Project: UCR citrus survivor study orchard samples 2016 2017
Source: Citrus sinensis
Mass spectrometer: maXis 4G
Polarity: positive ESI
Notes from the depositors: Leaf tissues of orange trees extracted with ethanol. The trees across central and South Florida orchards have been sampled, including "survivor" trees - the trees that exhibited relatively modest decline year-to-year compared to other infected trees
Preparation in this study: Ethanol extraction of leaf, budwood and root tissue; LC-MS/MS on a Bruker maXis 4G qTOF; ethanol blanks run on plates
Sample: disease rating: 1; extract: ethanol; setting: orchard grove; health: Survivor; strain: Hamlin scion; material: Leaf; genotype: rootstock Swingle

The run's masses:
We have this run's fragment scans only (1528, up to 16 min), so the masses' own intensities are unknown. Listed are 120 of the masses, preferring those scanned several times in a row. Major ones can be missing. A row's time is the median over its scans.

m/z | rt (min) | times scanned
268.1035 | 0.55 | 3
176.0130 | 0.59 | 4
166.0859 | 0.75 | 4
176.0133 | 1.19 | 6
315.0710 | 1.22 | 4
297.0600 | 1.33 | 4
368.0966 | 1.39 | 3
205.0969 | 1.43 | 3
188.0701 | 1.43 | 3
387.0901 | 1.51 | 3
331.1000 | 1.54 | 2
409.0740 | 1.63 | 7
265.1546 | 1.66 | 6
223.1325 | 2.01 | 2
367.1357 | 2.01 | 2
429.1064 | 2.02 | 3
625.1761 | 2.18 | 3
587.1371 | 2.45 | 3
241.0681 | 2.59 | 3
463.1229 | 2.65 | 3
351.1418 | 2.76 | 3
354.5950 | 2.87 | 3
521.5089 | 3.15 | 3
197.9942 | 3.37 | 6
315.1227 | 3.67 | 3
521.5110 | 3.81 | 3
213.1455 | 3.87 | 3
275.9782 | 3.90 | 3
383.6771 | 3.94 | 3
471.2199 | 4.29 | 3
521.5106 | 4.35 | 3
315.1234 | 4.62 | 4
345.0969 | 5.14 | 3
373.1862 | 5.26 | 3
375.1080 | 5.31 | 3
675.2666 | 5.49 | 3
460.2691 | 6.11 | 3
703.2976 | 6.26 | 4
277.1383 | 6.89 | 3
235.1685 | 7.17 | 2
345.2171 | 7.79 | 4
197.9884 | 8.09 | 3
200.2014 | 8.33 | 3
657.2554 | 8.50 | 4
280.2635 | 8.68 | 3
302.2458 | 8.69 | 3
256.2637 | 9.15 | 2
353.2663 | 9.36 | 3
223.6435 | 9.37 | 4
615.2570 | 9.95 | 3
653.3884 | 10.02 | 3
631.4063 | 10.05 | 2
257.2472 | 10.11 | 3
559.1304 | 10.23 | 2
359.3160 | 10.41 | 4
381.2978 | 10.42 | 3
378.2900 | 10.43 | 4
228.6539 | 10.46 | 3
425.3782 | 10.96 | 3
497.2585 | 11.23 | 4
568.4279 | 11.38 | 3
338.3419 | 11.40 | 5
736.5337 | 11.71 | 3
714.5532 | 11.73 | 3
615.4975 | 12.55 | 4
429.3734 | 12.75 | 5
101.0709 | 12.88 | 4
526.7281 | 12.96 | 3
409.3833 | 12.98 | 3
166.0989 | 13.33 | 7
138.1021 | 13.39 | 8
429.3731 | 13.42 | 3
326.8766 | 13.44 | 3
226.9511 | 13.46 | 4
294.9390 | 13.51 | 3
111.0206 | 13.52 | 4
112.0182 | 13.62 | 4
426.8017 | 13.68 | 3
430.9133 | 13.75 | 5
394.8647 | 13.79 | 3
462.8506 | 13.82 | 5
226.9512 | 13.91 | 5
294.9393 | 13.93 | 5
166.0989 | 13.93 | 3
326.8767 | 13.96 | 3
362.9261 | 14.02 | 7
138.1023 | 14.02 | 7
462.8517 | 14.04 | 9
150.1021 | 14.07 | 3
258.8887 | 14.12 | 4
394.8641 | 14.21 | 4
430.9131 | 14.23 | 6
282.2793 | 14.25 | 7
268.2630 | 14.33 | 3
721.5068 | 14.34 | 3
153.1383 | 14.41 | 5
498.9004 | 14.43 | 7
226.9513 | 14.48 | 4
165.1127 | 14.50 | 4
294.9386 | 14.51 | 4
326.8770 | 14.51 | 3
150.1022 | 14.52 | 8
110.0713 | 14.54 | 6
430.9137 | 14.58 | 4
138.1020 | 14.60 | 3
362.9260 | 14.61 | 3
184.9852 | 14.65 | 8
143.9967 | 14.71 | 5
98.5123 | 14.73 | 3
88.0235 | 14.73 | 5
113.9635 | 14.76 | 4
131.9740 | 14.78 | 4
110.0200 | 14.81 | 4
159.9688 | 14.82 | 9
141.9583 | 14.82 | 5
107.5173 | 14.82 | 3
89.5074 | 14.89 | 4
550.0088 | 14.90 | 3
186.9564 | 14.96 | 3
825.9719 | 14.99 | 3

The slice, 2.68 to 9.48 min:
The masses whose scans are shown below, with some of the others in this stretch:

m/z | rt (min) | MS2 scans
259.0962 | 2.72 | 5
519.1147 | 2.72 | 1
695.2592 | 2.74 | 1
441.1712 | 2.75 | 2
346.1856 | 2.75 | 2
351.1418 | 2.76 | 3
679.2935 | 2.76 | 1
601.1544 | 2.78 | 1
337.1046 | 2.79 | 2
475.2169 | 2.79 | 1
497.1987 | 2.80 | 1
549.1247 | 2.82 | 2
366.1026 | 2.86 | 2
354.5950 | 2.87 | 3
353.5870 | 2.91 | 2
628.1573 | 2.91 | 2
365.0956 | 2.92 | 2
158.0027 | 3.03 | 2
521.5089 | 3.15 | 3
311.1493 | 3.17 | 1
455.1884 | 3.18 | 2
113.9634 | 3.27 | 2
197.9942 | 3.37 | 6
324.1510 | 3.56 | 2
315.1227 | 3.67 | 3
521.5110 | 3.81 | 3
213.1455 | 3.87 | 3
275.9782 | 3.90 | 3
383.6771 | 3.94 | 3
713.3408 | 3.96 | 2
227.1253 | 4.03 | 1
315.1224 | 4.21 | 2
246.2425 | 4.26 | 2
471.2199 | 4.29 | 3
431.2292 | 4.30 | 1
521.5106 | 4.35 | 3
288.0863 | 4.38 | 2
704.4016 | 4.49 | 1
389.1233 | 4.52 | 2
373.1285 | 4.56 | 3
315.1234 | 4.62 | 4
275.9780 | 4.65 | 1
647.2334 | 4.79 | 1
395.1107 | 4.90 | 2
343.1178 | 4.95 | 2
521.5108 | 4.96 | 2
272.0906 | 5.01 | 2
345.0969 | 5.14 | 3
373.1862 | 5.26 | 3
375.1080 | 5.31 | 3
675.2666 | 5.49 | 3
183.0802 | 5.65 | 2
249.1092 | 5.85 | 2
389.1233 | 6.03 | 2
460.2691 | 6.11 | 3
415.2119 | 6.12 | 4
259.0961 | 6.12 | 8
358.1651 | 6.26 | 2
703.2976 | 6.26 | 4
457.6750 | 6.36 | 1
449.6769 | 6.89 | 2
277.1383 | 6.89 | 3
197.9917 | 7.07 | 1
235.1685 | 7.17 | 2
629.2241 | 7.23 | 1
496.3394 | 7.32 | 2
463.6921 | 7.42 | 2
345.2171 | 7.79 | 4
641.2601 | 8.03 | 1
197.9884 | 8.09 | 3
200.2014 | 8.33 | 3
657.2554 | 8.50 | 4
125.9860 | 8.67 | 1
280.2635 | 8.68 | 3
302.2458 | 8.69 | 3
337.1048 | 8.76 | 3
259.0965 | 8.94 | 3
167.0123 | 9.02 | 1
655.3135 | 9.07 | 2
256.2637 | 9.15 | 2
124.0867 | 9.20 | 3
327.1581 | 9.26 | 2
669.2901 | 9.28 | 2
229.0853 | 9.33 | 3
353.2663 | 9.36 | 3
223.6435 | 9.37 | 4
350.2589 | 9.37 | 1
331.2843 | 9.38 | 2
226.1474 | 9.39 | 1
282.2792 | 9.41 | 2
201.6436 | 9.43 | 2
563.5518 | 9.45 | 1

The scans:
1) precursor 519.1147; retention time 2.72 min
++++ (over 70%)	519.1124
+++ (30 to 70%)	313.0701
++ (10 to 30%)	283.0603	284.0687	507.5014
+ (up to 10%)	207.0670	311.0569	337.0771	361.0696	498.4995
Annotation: Tentative composition C24H23O13+.
Candidates for C24H22O13 [M+H]+, with the chance of each:
- O=C(O)CC(=O)OCC1OC(c2c(O)cc(O)c3c(=O)c(-c4ccc(O)cc4)coc23)C(O)C(O)C1O, p=0.07
- O=C(CC(=O)OC1OC(CO)C(O)C(O)C1O)Oc1cc(O)c2c(=O)c(-c3ccc(O)cc3)coc2c1, p=0.05
- none of these, p=0.88

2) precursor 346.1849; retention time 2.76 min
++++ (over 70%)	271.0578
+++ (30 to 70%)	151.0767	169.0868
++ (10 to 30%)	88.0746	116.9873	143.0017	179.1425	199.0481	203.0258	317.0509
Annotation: Tentative composition C16H28NO7+. This scan alone may not settle the call.

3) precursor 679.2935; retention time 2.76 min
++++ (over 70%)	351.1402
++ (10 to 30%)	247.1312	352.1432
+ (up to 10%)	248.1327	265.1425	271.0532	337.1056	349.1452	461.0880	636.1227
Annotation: Tentative composition C32H48NaO14+.

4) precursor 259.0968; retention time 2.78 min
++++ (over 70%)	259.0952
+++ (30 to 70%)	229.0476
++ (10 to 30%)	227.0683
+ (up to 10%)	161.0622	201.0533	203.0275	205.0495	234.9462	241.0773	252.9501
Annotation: The ion is C15H15O4+.
Candidates for C15H14O4 [M+H]+, with the chance of each:
- Xanthoxyletin, COc1c2c(cc3oc(=O)ccc13)OC(C)(C)C=C2, p=0.08
- 4-methoxy-8,8-dimethylpyrano[2,3-f]chromen-2-one, COc1cc(=O)oc2c3c(ccc12)OC(C)(C)C=C3, p=0.05
- 5-Methoxyseselin, COc1cc2c(c3oc(=O)ccc13)C=CC(C)(C)O2, p=0.05
- none of these, p=0.82

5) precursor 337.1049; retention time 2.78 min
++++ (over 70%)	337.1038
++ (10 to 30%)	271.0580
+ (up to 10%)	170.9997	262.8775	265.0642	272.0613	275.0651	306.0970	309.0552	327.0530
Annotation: Tentative composition C18H18NaO5+. This ion alone may not settle the call.

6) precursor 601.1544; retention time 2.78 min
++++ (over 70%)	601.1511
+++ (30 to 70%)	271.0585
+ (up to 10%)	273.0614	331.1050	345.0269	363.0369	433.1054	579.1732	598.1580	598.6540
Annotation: Tentative composition C27H30NaO14+.

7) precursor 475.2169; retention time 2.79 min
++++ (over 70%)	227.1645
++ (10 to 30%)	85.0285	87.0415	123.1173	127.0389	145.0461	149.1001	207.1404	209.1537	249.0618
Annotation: Ion C22H35O11+, likely [M+H]+ of C22H34O11; structure open.

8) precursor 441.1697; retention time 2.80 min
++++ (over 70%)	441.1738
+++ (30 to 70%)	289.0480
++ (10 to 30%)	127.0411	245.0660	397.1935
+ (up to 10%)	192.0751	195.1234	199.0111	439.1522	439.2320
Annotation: Tentative composition C19H30NaO10+. This scan alone may not settle the call.

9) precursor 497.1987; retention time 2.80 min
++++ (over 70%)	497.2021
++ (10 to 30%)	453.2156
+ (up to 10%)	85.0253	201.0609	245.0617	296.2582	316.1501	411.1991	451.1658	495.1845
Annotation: Elutes with scan 7, and together they fit one molecule, C22H34O11, as [M+H]+ there and [M+Na]+ here. The ion is then C22H34NaO11+.

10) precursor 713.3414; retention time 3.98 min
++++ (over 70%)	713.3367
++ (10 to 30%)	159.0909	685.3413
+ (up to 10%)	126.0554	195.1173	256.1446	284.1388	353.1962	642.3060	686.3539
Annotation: Ion C37H45N8O7+, likely [M+H]+ of C37H44N8O7; structure open.
Candidates for C37H44N8O7 [M+H]+, with the chance of each:
- CC1NC(=O)CNC(=O)CNC(=O)C(Cc2ccccc2)NC(=O)C(Cc2c[nH]c3ccccc23)NC(=O)C2CCCN2C(=O)C2CCCN2C1=O (in silico), p=0.21
- none of these, p=0.79

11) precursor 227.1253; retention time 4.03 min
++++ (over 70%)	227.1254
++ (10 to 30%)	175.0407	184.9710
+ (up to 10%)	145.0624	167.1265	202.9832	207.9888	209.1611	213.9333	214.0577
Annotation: Tentative composition C10H20NaO4+. This ion alone may not settle the call.

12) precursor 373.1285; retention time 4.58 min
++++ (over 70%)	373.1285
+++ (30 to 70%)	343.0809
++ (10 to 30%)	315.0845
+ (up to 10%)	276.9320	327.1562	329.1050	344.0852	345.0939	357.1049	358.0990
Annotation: Ion C20H21O7+, likely [M+H]+ of C20H20O7; structure open. Likely class: Flavonoids.
Candidates for C20H20O7 [M+H]+, with the chance of each:
- Sinensetin, COc1ccc(-c2cc(=O)c3c(OC)c(OC)c(OC)cc3o2)cc1OC, p=0.07
- Auranetin, COc1ccc(-c2oc3c(OC)c(OC)c(OC)cc3c(=O)c2OC)cc1, p=0.05
- 3,4',5,6,8-Pentamethoxyflavone, COc1ccc(-c2oc3c(OC)cc(OC)c(OC)c3c(=O)c2OC)cc1, p=0.03
- none of these, p=0.85

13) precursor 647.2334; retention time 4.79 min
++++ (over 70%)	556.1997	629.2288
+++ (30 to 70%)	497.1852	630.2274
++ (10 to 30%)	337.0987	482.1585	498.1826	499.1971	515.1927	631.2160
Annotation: Neutral losses: C5H8O4 to 515.1927. Tentative composition C32H39O14+. Much of the strong signal is not assigned to this ion.

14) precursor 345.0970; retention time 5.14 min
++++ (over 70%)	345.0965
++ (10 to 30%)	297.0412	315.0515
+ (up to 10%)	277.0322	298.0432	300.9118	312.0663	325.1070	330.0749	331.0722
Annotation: Ion C18H17O7+, likely [M+H]+ of C18H16O7; structure open.
Candidates for C18H16O7 [M+H]+, with the chance of each:
- Xanthomicrol, COc1c(OC)c(O)c2c(=O)cc(-c3ccc(O)cc3)oc2c1OC, p=0.24
- 5,3'-Dihydroxy-7,8,2'-trimethoxyisoflavone, COc1cc(O)c2c(=O)c(-c3cccc(O)c3OC)coc2c1OC, p=0.03
- none of these, p=0.73

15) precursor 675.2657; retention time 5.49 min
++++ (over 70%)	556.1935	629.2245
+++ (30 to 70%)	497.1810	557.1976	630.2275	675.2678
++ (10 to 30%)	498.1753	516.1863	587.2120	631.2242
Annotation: Neutral losses: C2H6O to 629.2245. Formula: undetermined. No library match.

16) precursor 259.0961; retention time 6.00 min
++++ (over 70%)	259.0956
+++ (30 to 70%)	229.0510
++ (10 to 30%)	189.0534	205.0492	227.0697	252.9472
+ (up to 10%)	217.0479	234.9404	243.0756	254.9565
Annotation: The ion is C15H15O4+.
Candidates for C15H14O4 [M+H]+, with the chance of each:
- 4-methoxy-8,8-dimethylpyrano[2,3-f]chromen-2-one, COc1cc(=O)oc2c3c(ccc12)OC(C)(C)C=C3, p=0.14
- 5-Methoxyseselin, COc1cc2c(c3oc(=O)ccc13)C=CC(C)(C)O2, p=0.07
- Xanthoxyletin, COc1c2c(cc3oc(=O)ccc13)OC(C)(C)C=C2, p=0.04
- none of these, p=0.75

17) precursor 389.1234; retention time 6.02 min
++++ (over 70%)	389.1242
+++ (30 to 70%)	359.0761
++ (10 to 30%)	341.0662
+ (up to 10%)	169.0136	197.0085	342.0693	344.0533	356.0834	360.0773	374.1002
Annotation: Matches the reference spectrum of 5-Demethylnobiletin. Formula C20H20O8, ion [M+H]+, structure COc1ccc(-c2cc(=O)c3c(O)c(OC)c(OC)c(OC)c3o2)cc1OC.

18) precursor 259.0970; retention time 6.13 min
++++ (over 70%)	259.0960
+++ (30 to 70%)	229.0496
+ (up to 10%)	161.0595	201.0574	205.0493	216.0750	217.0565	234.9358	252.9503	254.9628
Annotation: The ion is C15H15O4+.
Candidates for C15H14O4 [M+H]+, with the chance of each:
- 4-methoxy-8,8-dimethylpyrano[2,3-f]chromen-2-one, COc1cc(=O)oc2c3c(ccc12)OC(C)(C)C=C3, p=0.10
- 5-Methoxyseselin, COc1cc2c(c3oc(=O)ccc13)C=CC(C)(C)O2, p=0.06
- none of these, p=0.84

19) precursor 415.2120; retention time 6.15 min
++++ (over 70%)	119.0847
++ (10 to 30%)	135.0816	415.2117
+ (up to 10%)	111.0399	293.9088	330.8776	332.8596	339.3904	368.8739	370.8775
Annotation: The ion is C24H31O6+.

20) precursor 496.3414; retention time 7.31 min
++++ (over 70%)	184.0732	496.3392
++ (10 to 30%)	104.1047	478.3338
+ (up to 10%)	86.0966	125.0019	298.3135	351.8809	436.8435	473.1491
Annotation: The ion is C24H51NO7P+.

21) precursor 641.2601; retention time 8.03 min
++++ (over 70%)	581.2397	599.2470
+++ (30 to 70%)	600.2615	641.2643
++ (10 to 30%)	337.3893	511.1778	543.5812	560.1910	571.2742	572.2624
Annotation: Neutral losses: C2H2O to 599.2470, C2H4O2 to 581.2397. Formula: undetermined. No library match.

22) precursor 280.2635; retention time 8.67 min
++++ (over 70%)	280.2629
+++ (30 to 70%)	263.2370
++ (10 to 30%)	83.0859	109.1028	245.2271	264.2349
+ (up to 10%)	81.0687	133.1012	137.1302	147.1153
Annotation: The ion is C18H34NO+.

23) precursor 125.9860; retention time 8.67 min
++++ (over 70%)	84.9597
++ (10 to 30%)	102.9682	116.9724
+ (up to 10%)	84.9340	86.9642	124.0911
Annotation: Likely inorganic or metal-containing ion.

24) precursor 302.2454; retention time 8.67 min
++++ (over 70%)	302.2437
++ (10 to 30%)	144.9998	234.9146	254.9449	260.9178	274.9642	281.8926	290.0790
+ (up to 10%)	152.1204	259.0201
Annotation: The ion is C18H33NNaO+. This ion alone may not settle the call.

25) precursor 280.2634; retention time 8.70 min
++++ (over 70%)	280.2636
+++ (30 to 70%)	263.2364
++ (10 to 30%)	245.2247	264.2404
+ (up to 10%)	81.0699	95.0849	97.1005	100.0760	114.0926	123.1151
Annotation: Neutral losses: NH3 to 263.2364, H2O + NH3 to 245.2247. Likely the lipid FA 18:2 amide (C18H33NO, [M+H]+).

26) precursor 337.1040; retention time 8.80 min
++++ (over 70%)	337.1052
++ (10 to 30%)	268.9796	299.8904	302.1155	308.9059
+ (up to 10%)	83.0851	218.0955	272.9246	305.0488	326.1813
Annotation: Tentative composition C18H18NaO5+. This scan alone may not settle the call.

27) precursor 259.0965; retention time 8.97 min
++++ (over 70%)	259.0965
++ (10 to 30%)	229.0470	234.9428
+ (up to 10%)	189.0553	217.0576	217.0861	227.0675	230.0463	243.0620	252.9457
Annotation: Neutral losses: C2H2O to 217.0861. The ion is C15H15O4+.

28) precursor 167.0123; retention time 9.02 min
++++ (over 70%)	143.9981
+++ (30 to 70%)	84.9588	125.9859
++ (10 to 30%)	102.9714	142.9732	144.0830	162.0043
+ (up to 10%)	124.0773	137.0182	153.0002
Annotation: Likely calcium adduct ion: CaC5H7N2O2+. This scan alone may not settle the call.

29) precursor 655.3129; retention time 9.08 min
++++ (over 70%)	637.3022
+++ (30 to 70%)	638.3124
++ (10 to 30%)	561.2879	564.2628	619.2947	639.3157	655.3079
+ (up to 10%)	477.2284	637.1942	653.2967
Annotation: Neutral losses: H2O to 637.3022, 2 H2O to 619.2947. Tentative composition C37H43N4O7+.
Candidates for C37H42N4O7 [M+H]+, with the chance of each:
- C=Cc1c(C)c2[nH]c1=CC1=NC(=CC3=NC4C(=C5N=C(C=2)C(C)C5CCC(=O)OCC)C(O)(C(=O)OC)OC(=O)C4C3C)C(CC)=C1C, p=0.15
- CCC1=C(C)C2=NC1=CC1=NC(=C(CC(=O)OC)C3=NC(=CC4=NC(=C2)C(C(C)O)=C4C)C(C)C3CCCC(=O)OC)C(C(=O)O)=C1C (in silico), p=0.03
- none of these, p=0.82

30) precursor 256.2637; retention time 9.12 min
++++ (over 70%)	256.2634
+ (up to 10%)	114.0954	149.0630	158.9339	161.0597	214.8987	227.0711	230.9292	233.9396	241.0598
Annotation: Tentative composition C16H34NO+. This scan alone may not settle the call.

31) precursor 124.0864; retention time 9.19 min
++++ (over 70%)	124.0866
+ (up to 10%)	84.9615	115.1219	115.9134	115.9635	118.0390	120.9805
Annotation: Tentative composition C6H10N3+. This scan alone may not settle the call.

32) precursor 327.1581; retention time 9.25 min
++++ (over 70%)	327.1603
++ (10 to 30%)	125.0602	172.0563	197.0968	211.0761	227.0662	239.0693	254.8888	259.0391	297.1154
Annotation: Tentative composition C20H23O4+.

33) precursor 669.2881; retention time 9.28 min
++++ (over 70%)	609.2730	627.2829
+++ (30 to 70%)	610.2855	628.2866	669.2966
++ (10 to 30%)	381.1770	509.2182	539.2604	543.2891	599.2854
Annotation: Tentative composition C37H41N4O8+. This scan alone may not settle the call.

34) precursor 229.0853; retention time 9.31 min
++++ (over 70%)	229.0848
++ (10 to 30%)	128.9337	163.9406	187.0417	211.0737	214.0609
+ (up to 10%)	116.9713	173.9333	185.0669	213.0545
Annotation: Neutral losses: H2O to 211.0737. Ion C14H13O3+, likely [M+H]+ of C14H12O3; structure open.

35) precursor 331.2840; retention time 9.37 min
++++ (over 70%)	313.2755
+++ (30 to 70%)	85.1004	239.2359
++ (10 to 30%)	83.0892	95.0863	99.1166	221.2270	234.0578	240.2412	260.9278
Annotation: Ion C19H39O4+, likely [M+H]+ of C19H38O4; structure open.

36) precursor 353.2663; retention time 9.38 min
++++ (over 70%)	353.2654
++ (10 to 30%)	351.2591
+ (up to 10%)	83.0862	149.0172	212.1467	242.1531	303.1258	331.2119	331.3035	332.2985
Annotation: Elutes with scan 35, and the two masses fit one molecule, C19H38O4, as [M+H]+ there and [M+Na]+ here. The ion is then C19H38NaO4+.

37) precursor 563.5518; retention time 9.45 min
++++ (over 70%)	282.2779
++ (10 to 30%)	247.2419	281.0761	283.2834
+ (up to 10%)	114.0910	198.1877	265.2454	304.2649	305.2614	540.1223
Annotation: Tentative composition C36H71N2O2+.

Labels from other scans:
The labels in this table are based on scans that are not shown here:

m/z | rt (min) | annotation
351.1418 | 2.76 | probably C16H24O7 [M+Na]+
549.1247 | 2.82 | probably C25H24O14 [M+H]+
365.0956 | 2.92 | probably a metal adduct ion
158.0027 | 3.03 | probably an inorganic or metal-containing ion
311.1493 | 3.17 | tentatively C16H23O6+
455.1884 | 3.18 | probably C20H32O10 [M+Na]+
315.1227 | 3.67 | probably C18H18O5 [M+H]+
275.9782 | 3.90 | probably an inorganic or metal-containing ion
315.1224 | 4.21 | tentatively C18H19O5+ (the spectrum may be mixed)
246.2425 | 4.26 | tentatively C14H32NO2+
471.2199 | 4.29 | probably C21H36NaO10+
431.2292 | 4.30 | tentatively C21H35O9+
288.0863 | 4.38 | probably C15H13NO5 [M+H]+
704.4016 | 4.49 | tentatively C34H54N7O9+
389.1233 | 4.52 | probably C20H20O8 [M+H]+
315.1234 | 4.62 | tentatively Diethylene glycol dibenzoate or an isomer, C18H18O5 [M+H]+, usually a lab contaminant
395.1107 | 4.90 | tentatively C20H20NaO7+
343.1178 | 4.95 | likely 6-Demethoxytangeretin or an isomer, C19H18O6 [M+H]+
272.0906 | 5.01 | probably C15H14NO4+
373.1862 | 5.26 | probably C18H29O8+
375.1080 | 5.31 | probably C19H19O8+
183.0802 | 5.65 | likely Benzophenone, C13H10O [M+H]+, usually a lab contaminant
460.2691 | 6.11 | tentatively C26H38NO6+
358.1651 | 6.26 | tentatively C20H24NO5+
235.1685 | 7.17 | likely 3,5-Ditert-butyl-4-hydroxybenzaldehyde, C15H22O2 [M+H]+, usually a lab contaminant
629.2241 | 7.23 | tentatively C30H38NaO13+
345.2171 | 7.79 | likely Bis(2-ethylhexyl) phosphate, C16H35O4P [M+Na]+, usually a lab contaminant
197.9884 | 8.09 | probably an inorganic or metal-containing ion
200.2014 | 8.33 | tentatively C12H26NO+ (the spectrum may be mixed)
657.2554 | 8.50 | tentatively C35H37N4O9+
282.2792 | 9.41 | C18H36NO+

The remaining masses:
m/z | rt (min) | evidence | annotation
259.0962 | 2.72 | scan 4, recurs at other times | C15H15O4+ (perhaps background, or a peak's tail)
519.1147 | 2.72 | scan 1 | tentatively C24H23O13+
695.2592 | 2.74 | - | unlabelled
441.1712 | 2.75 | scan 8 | tentatively C19H30NaO10+
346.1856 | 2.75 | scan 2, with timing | probably [M+NH4]+ of the molecule that gives 351.1418 (C16H24O7)
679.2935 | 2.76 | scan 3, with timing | probably [2M+Na]+ of the molecule that gives 351.1418 (C16H24O7)
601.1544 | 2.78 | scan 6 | tentatively C27H30NaO14+
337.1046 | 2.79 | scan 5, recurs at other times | tentatively C18H18NaO5+ (perhaps background, or a peak's tail)
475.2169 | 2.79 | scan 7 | probably C22H34O11 [M+H]+
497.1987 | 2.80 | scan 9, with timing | probably [M+Na]+ of the molecule that gives 475.2169 (C22H34O11)
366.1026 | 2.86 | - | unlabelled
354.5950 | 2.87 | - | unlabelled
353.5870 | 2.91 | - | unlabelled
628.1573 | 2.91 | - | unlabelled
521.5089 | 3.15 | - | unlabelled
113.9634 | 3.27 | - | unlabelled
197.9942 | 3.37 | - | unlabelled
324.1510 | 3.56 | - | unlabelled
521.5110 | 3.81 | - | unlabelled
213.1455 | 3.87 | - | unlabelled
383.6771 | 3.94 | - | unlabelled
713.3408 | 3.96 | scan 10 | probably C37H44N8O7 [M+H]+
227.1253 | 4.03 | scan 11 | tentatively C10H20NaO4+
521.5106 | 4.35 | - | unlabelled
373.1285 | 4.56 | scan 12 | probably C20H20O7 [M+H]+
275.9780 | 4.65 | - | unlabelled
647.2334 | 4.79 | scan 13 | tentatively C32H39O14+ (the spectrum may be mixed)
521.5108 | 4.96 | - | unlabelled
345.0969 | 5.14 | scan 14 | probably C18H16O7 [M+H]+
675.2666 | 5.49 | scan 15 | unlabelled
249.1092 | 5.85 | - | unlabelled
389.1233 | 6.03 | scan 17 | putatively 5-Demethylnobiletin, C20H20O8 [M+H]+
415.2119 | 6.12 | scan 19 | C24H31O6+
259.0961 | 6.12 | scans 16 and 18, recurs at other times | C15H15O4+ (perhaps background, or a peak's tail)
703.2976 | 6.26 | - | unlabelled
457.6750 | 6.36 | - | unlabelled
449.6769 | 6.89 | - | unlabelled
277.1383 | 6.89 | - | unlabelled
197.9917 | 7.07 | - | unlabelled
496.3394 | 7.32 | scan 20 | C24H51NO7P+
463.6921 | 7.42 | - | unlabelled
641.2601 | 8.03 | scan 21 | unlabelled
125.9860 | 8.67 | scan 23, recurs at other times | probably an inorganic or metal-containing ion (perhaps background, or a peak's tail)
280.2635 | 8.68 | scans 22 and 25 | likely FA 18:2 amide, C18H33NO [M+H]+
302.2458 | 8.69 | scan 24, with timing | probably [M+Na]+ of the molecule that gives 280.2635 (likely FA 18:2 amide)
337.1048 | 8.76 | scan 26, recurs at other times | tentatively C18H18NaO5+ (perhaps background, or a peak's tail)
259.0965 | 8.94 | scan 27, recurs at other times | probably C15H15O4+ (perhaps background, or a peak's tail)
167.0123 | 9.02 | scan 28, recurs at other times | probably a calcium adduct ion (perhaps background, or a peak's tail)
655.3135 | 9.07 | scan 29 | tentatively C37H43N4O7+
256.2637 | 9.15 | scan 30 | tentatively C16H34NO+
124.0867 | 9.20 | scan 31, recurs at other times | tentatively C6H10N3+ (perhaps background, or a peak's tail)
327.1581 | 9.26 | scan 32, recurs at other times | tentatively C20H23O4+ (perhaps background, or a peak's tail)
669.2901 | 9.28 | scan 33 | tentatively C37H41N4O8+
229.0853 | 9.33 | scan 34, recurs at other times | probably C14H12O3 [M+H]+ (perhaps background, or a peak's tail)
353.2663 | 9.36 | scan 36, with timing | probably [M+Na]+ of the molecule that gives 331.2843 (C19H38O4)
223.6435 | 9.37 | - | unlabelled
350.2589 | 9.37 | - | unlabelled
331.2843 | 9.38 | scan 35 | probably C19H38O4 [M+H]+
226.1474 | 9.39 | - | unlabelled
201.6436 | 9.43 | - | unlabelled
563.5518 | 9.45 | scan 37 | tentatively C36H71N2O2+

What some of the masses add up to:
- At 2.76 min, 3 masses probably come from one molecule, C16H24O7: 351.1418 [M+Na]+, 346.1856 [M+NH4]+ and 679.2935 [2M+Na]+.
- At 2.79 min, 2 masses probably come from one molecule, C22H34O11: 475.2169 [M+H]+ and 497.1987 [M+Na]+.
- At 8.68 min, 2 masses probably come from one molecule, likely FA 18:2 amide (C18H33NO): 280.2635 [M+H]+ and 302.2458 [M+Na]+.
- At 9.38 min, 2 masses probably come from one molecule, C19H38O4: 331.2843 [M+H]+ and 353.2663 [M+Na]+.